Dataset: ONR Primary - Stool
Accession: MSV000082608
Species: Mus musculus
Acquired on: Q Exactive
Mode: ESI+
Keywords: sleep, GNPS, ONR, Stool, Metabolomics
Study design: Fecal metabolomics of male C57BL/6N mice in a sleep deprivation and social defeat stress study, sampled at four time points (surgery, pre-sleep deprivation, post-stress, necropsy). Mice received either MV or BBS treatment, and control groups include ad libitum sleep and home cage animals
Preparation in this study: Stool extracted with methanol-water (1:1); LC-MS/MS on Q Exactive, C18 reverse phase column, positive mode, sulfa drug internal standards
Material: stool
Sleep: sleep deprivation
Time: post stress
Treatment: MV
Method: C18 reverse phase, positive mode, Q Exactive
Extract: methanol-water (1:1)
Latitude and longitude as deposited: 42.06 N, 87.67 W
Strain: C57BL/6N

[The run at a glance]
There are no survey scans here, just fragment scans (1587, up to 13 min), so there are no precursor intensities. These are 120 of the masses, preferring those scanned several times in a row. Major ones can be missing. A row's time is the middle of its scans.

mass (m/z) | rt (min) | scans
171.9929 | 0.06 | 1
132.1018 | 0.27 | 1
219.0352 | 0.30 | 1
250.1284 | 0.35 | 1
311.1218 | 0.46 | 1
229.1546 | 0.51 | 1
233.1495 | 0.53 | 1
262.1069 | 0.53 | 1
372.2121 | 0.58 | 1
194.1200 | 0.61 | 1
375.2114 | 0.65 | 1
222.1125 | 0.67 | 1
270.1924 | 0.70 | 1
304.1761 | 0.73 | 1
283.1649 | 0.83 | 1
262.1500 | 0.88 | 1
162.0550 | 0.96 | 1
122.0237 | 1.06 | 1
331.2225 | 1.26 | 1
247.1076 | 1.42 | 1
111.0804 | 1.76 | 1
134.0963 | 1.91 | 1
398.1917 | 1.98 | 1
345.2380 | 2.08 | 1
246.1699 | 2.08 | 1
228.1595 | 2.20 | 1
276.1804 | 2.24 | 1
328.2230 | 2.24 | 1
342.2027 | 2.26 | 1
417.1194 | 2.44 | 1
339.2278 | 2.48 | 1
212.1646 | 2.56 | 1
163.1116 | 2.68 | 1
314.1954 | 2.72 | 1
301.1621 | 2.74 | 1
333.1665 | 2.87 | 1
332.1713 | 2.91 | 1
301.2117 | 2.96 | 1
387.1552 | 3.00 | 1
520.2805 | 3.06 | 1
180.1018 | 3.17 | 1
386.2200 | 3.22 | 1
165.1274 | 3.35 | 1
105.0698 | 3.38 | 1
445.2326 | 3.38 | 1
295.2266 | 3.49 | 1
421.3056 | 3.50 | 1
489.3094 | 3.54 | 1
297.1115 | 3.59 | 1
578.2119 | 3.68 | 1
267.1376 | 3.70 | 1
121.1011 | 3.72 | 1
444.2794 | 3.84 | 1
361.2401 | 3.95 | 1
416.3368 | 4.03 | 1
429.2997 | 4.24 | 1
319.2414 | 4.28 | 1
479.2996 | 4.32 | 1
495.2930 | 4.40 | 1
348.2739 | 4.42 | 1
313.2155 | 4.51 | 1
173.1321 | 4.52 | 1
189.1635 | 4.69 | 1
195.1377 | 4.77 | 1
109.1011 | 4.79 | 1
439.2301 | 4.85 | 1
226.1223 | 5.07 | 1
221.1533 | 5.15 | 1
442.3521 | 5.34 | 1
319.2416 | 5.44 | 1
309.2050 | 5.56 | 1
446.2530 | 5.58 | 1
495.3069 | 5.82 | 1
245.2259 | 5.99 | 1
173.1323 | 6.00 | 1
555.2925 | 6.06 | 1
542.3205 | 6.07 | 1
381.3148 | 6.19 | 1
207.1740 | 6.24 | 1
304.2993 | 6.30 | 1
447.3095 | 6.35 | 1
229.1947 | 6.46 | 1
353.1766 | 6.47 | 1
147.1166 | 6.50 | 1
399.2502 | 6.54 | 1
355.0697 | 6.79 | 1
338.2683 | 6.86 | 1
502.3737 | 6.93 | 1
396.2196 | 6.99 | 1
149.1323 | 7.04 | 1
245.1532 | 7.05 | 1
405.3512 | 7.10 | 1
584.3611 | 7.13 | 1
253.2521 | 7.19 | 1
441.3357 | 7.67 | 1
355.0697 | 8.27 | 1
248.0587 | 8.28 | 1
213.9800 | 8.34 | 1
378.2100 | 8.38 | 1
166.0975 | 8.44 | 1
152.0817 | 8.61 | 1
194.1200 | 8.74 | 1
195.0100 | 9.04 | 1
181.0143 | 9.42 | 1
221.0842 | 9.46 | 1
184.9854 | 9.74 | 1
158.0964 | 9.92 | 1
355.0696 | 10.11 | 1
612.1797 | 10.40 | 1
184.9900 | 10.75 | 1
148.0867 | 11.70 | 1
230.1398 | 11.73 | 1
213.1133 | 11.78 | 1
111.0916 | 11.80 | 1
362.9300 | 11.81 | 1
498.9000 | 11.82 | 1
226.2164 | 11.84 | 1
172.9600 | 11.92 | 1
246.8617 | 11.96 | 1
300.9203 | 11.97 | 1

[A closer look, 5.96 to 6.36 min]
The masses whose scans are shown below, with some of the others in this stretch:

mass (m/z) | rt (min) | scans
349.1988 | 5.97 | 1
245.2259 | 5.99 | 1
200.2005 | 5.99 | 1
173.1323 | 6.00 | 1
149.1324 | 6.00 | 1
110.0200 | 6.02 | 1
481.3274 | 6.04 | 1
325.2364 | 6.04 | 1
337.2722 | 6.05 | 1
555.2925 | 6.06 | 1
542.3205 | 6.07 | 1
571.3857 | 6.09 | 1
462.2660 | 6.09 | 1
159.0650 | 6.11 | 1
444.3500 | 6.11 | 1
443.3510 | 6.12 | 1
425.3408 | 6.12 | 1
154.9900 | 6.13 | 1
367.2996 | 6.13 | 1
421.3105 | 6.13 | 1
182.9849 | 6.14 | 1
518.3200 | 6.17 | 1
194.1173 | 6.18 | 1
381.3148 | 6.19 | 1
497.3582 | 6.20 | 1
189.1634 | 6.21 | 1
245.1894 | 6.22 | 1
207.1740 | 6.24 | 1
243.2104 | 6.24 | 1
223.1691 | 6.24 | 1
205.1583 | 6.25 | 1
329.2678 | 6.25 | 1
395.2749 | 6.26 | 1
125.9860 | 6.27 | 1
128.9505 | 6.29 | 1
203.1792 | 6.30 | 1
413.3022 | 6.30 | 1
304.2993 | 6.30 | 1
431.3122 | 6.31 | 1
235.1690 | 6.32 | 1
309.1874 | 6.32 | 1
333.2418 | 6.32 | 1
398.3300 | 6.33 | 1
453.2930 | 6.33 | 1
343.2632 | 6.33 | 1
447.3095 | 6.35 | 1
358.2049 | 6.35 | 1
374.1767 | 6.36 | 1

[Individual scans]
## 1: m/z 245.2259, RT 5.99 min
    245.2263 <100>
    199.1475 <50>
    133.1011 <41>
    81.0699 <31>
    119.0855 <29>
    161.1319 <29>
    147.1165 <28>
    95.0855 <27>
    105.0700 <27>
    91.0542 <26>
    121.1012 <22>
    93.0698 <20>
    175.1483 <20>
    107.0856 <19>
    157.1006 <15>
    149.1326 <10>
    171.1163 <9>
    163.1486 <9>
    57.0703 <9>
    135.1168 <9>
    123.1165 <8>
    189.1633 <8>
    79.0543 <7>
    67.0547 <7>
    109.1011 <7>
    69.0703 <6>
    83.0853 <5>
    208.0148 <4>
Composition C18H29+; not identified further. Confidence 1.00.
Assigned peaks:
- m/z 57.0703 C4H9+
- m/z 67.0547 C5H7+
- m/z 69.0703 C5H9+
- m/z 79.0543 C6H7+
- m/z 81.0699 C6H9+
- m/z 83.0853 C6H11+
- m/z 91.0542 C7H7+
- m/z 93.0698 C7H9+
- m/z 95.0855 C7H11+
- m/z 105.0700 C8H9+
- m/z 107.0856 C8H11+
- m/z 109.1011 C8H13+
- m/z 119.0855 C9H11+
- m/z 121.1012 C9H13+
- m/z 123.1165 C9H15+
- m/z 133.1011 C10H13+
- m/z 135.1168 C10H15+
- m/z 147.1165 C11H15+ loss of C7H14
- m/z 149.1326 C11H17+ loss of C7H12
- m/z 161.1319 C12H17+ loss of C6H12
- m/z 163.1486 C12H19+ loss of C6H10
- m/z 175.1483 C13H19+ loss of C5H10
- m/z 189.1633 C14H21+ loss of C4H8
- m/z 245.2263 precursor

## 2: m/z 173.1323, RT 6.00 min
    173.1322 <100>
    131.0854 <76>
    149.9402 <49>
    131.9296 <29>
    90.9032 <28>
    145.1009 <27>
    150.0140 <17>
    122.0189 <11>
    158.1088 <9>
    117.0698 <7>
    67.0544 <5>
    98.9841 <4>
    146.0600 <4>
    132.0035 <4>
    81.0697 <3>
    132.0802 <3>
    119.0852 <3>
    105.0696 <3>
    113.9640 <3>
Ion formula probably C13H17+.

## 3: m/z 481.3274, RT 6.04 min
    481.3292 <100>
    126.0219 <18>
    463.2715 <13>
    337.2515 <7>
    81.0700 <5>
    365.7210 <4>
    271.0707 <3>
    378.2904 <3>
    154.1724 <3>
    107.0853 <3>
By mass alone: 107.0853 C8H11+, 81.0700 C6H9+.

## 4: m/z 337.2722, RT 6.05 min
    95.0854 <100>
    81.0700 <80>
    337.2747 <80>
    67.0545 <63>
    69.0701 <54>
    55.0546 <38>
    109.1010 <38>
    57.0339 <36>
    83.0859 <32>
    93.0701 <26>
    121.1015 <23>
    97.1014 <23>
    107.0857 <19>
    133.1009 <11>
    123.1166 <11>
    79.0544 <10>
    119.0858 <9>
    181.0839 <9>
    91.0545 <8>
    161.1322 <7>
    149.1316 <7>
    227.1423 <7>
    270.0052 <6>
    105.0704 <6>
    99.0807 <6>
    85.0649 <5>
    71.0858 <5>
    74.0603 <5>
A weak lead: MG 18:2, C21H38O4, [M+H-H2O]+. Confidence 0.54.
Assigned peaks:
- m/z 55.0546 C4H7+
- m/z 57.0339 C3H5O+
- m/z 67.0545 C5H7+
- m/z 69.0701 C5H9+
- m/z 71.0858 C5H11+
- m/z 79.0544 C6H7+
- m/z 81.0700 C6H9+
- m/z 83.0859 C6H11+
- m/z 85.0649 C5H9O+
- m/z 91.0545 C7H7+
- m/z 93.0701 C7H9+
- m/z 95.0854 C7H11+
- m/z 97.1014 C7H13+
- m/z 99.0807 C6H11O+
- m/z 105.0704 C8H9+
- m/z 107.0857 C8H11+
- m/z 109.1010 C8H13+
- m/z 119.0858 C9H11+
- m/z 121.1015 C9H13+
- m/z 123.1166 C9H15+
- m/z 133.1009 C10H13+
- m/z 149.1316 C11H17+
- m/z 161.1322 C12H17+
- m/z 337.2747 precursor

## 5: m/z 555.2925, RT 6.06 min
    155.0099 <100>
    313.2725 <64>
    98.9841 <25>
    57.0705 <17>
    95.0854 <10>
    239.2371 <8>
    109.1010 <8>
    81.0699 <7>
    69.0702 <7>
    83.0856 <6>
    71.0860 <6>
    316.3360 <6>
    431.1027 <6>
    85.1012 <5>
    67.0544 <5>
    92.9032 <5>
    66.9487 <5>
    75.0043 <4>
Likely the lipid LPI 16:0 (C25H49O12P, [M+H-H2O]+). Confidence 0.81.
Assigned peaks:
- m/z 57.0705 C4H9+
- m/z 67.0544 C5H7+
- m/z 69.0702 C5H9+
- m/z 71.0860 C5H11+
- m/z 81.0699 C6H9+
- m/z 83.0856 C6H11+
- m/z 85.1012 C6H13+
- m/z 95.0854 C7H11+
- m/z 98.9841 H4O4P+
- m/z 109.1010 C8H13+
- m/z 155.0099 C3H8O5P+
- m/z 239.2371 C16H31O+
- m/z 313.2725 C19H37O3+

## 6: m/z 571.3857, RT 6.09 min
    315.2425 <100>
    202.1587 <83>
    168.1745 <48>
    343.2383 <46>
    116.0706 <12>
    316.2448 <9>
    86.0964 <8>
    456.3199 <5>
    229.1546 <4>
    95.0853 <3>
By mass alone: 168.1745 C11H22N+, 116.0706 C5H10NO2+, 86.0964 C5H12N+.

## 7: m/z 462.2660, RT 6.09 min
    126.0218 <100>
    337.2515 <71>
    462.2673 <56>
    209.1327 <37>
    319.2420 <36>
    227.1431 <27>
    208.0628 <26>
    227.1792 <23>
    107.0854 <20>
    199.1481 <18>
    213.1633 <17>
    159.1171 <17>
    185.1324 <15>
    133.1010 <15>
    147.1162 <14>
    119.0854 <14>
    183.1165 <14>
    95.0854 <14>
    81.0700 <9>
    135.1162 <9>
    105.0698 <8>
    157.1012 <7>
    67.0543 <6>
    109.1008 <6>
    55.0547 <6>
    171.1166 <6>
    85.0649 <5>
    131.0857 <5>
Ion formula probably C26H40NO4S+. Confidence 0.64.
Assigned peaks:
- m/z 55.0547 C4H7+
- m/z 67.0543 C5H7+
- m/z 81.0700 C6H9+
- m/z 85.0649 C5H9O+
- m/z 95.0854 C7H11+
- m/z 105.0698 C8H9+
- m/z 107.0854 C8H11+
- m/z 109.1008 C8H13+
- m/z 119.0854 C9H11+
- m/z 126.0218 C2H8NO3S+
- m/z 131.0857 C10H11+
- m/z 133.1010 C10H13+
- m/z 135.1162 C10H15+
- m/z 147.1162 C11H15+
- m/z 157.1012 C12H13+
- m/z 159.1171 C12H15+
- m/z 171.1166 C13H15+
- m/z 183.1165 C14H15+
- m/z 185.1324 C14H17+
- m/z 199.1481 C15H19+
- m/z 208.0628 C7H14NO4S+
- m/z 209.1327 C16H17+
- m/z 213.1633 C16H21+
- m/z 227.1431 C16H19O+
- m/z 227.1792 C17H23+
- m/z 319.2420 C24H31+
- m/z 337.2515 C24H33O+
- m/z 462.2673 precursor

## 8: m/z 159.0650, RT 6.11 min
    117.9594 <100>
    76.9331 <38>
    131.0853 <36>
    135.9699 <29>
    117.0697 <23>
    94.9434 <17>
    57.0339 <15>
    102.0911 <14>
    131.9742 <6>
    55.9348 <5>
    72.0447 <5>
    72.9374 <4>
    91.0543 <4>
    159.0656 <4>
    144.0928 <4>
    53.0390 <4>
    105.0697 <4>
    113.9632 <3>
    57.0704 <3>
Reads as inorganic or metal-containing ion. This scan alone may not settle the call. Confidence 0.78.

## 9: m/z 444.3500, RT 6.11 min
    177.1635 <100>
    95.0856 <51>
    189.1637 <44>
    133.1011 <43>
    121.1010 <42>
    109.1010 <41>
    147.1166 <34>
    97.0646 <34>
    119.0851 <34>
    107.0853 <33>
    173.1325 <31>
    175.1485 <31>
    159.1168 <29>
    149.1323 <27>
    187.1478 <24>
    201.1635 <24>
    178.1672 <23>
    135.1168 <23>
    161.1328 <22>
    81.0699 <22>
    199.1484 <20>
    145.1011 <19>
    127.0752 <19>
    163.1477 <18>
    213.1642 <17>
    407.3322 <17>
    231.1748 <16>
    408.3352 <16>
C25H50NO3S+ fits the precursor's mass; [M+H]+ of C25H49NO3S. Structure not assigned.
Assigned peaks:
- m/z 81.0699 C6H9+
- m/z 95.0856 C7H11+
- m/z 97.0646 C6H9O+
- m/z 107.0853 C8H11+
- m/z 109.1010 C8H13+
- m/z 119.0851 C9H11+
- m/z 121.1010 C9H13+
- m/z 127.0752 C7H11O2+
- m/z 133.1011 C10H13+
- m/z 135.1168 C10H15+
- m/z 145.1011 C11H13+
- m/z 147.1166 C11H15+
- m/z 149.1323 C11H17+
- m/z 159.1168 C12H15+
- m/z 161.1328 C12H17+
- m/z 163.1477 C12H19+
- m/z 173.1325 C13H17+
- m/z 175.1485 C13H19+
- m/z 177.1635 C13H21+
- m/z 187.1478 C14H19+
- m/z 189.1637 C14H21+
- m/z 199.1484 C15H19+
- m/z 201.1635 C15H21+
- m/z 213.1642 C16H21+
- m/z 231.1748 C16H23O+

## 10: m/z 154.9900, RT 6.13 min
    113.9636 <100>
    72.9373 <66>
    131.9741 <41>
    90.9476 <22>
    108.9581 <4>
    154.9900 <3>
Reads as inorganic or metal-containing ion. Confidence 0.80.

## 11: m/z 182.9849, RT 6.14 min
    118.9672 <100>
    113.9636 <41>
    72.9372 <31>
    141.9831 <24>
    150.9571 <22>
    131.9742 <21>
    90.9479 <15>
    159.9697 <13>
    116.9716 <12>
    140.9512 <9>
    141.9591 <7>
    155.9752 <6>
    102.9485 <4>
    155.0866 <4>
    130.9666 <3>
Reads as inorganic or metal-containing ion. Confidence 0.80.

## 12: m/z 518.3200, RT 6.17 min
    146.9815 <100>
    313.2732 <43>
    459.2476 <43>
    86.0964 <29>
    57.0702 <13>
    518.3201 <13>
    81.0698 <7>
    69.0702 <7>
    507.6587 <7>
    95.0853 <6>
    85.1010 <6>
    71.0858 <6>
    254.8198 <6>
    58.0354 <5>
Likely the lipid LPC 16:0 (C24H50NO7P, [M+Na]+). Confidence 0.71.
Assigned peaks:
- m/z 57.0702 C4H9+
- m/z 69.0702 C5H9+
- m/z 71.0858 C5H11+
- m/z 81.0698 C6H9+
- m/z 85.1010 C6H13+
- m/z 86.0964 C5H12N+
- m/z 95.0853 C7H11+
- m/z 146.9815 C2H5NaO4P+
- m/z 313.2732 C19H37O3+
- m/z 459.2476 C21H41NaO7P+ loss of C3H9N
- m/z 518.3201 precursor

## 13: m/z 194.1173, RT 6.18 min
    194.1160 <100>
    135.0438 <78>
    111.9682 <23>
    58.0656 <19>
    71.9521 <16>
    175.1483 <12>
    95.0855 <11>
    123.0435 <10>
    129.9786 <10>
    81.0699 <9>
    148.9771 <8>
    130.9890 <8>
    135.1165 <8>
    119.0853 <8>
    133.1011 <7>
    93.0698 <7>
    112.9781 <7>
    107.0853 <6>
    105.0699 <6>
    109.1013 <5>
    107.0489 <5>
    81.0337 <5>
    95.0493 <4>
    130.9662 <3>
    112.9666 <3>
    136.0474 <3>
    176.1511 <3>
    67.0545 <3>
Ion C11H16NO2+, likely [M]+ of C11H16NO2; structure open. Confidence 0.75.
Ranked candidates for C11H16NO2 [M]+:
- (4-carboxyphenyl)methyl-trimethylazanium, C[N+](C)(C)Cc1ccc(C(=O)O)cc1: 48%
- (3-carboxyphenyl)methyl-trimethylazanium, C[N+](C)(C)Cc1cccc(C(=O)O)c1: 3%
- something else: 49%
Assigned peaks:
- m/z 58.0656 C3H8N+
- m/z 81.0337 C5H5O+
- m/z 81.0699 C6H9+
- m/z 93.0698 C7H9+
- m/z 95.0493 C6H7O+ loss of C5H9NO
- m/z 95.0855 C7H11+ loss of C4H5NO2
- m/z 105.0699 C8H9+ loss of C3H7NO2
- m/z 107.0489 C7H7O+ loss of C4H9NO
- m/z 107.0853 C8H11+ loss of C3H5NO2
- m/z 109.1013 C8H13+ loss of C3H3NO2
- m/z 119.0853 C9H11+ loss of C2H5NO2
- m/z 123.0435 C7H7O2+ loss of C4H9N
- m/z 133.1011 C10H13+ loss of CH3NO2
- m/z 135.0438 C8H7O2+ loss of C3H9N
- m/z 135.1165 C10H15+ loss of CHNO2
- m/z 194.1160 precursor

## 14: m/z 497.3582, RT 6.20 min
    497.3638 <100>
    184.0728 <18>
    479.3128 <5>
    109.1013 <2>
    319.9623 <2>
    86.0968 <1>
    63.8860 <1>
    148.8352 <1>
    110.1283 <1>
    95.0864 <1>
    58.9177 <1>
By mass alone: 109.1013 C8H13+, 86.0968 C5H12N+.

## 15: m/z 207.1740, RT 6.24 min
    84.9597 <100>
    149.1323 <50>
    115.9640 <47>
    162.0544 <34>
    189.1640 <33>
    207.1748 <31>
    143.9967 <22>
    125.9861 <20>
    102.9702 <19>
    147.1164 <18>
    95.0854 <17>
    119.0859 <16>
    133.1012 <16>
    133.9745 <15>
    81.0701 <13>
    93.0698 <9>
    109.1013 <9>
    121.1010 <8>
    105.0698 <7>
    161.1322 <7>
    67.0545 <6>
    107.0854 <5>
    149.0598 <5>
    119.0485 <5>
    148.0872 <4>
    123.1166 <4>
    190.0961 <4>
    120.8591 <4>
Composition C14H23O+; not identified further. Some main peaks are unassigned, so the spectrum may be mixed.

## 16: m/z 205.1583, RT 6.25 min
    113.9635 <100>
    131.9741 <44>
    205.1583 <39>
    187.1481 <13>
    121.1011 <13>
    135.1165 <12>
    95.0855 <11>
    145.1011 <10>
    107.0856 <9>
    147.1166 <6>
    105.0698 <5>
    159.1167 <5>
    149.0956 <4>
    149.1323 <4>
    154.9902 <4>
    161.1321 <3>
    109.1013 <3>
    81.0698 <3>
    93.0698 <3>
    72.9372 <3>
Composition C14H21O+; not identified further. Some main peaks are unassigned, so the spectrum may be mixed.

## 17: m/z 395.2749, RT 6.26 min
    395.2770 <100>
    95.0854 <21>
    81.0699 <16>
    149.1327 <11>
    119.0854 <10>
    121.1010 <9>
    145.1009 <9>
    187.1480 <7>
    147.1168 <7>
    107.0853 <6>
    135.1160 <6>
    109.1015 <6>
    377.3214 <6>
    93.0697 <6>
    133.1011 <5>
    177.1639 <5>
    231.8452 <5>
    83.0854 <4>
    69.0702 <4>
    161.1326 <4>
By mass alone: 161.1326 C12H17+, 149.1327 C11H17+, 147.1168 C11H15+, 145.1009 C11H13+, 135.1160 C10H15+, 133.1011 C10H13+, 121.1010 C9H13+, 119.0854 C9H11+, 109.1015 C8H13+, 107.0853 C8H11+, 95.0854 C7H11+, 93.0697 C7H9+, 83.0854 C6H11+, 81.0699 C6H9+, 69.0702 C5H9+.

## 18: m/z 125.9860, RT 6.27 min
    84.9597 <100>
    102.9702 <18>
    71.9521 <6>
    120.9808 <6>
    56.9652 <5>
Likely calcium adduct ion: CaC3H4NO2+. Confidence 0.65.

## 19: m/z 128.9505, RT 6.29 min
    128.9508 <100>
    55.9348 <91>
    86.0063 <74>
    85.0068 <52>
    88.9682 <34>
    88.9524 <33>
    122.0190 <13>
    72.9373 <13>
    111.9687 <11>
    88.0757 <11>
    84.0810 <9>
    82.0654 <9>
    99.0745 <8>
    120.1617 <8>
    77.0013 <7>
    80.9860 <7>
Reads as inorganic or metal-containing ion. Confidence 0.80.

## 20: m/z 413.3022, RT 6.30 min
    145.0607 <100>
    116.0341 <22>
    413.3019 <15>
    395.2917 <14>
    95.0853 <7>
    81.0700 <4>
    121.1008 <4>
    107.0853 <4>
Mass differences fit H2O to 395.2917. Formula candidates: C22H41N2O5+ 0.68. If right, neutral C22H40N2O5, [M+H]+. If C22H41N2O5+: fragment formulas: 395.2917 C22H39N2O4+, 145.0607 C5H9N2O3+, 116.0341 C4H6NO3+, 95.0853 C7H11+, 81.0700 C6H9+.

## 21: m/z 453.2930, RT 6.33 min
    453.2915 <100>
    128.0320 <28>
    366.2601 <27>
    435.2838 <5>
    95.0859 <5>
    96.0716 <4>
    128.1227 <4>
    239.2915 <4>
Ion C22H42N2NaO6+, likely [M+Na]+ of C22H42N2O6; structure open. Confidence 0.96.
Ranked candidates for C22H42N2O6 [M+Na]+:
- N-3-hydroxy-13-methyl-hexadecanoyl glycyl-serine, CC(C)CCCCCCCCCCCC(O)CC(=O)NCC(=O)NC(CO)C(=O)O: 9%
- CCCCCCCCCCCCCCCC(=O)NC(CO)C(=O)NC(CO)C(=O)O (in silico): 4%
- something else: 87%
Assigned peaks:
- m/z 95.0859 C7H11+
- m/z 128.0320 C3H7NNaO3+
- m/z 366.2601 C19H37NNaO4+ loss of C3H5NO2
- m/z 435.2838 C22H40N2NaO5+ loss of H2O
- m/z 453.2915 precursor

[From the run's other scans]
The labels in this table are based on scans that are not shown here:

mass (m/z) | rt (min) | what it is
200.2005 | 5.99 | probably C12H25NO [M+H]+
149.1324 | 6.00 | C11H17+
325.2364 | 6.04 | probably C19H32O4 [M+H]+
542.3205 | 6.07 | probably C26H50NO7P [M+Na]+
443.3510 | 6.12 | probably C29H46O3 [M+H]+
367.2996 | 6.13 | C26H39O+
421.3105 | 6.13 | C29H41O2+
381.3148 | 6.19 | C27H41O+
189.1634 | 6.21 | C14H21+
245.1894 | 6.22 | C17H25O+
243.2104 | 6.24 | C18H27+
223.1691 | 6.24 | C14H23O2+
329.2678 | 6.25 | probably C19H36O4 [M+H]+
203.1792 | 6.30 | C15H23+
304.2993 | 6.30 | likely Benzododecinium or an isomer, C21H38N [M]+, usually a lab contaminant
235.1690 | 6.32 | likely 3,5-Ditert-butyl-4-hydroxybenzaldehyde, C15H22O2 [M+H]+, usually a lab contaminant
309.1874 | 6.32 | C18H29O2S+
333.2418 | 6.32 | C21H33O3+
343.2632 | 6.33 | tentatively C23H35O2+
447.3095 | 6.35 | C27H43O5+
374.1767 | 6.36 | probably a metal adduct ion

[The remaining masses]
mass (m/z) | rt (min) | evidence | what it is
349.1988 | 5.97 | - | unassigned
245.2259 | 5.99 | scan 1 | C18H29+
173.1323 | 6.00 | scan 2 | tentatively C13H17+
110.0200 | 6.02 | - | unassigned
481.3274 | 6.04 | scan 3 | unassigned
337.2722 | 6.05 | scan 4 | tentatively MG 18:2, C21H38O4 [M+H-H2O]+
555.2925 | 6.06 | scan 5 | likely LPI 16:0, C25H49O12P [M+H-H2O]+
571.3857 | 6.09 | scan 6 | unassigned
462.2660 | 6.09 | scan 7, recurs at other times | tentatively C26H40NO4S+ (perhaps background, or a peak's tail)
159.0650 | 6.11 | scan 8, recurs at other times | probably an inorganic or metal-containing ion (perhaps background, or a peak's tail)
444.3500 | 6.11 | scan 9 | probably C25H49NO3S [M+H]+
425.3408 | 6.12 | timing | probably [M+H-H2O]+ of the molecule that gives 443.3510 (C29H46O3)
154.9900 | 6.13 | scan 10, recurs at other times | probably an inorganic or metal-containing ion (perhaps background, or a peak's tail)
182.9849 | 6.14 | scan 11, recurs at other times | probably an inorganic or metal-containing ion (perhaps background, or a peak's tail)
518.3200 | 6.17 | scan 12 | likely LPC 16:0, C24H50NO7P [M+Na]+
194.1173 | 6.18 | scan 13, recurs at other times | probably C11H16NO2 [M]+ (perhaps background, or a peak's tail)
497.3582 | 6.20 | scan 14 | unassigned
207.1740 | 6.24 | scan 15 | probably C14H23O+ (the spectrum may be mixed)
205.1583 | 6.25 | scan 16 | probably C14H21O+ (the spectrum may be mixed)
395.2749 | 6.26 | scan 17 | unassigned
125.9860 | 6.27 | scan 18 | probably a calcium adduct ion
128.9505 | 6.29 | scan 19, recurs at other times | probably an inorganic or metal-containing ion (perhaps background, or a peak's tail)
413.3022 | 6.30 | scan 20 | unassigned
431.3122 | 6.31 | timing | probably [M+H]+ of the molecule that gives 453.2930 (C22H42N2O6)
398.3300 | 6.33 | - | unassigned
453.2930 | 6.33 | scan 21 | probably C22H42N2O6 [M+Na]+
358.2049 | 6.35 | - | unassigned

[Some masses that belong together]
- At 6.12 min, 2 masses probably come from one molecule, C29H46O3: 443.3510 [M+H]+ and 425.3408 [M+H-H2O]+.
- At 6.33 min, 2 masses probably come from one molecule, C22H42N2O6: 453.2930 [M+Na]+ and 431.3122 [M+H]+.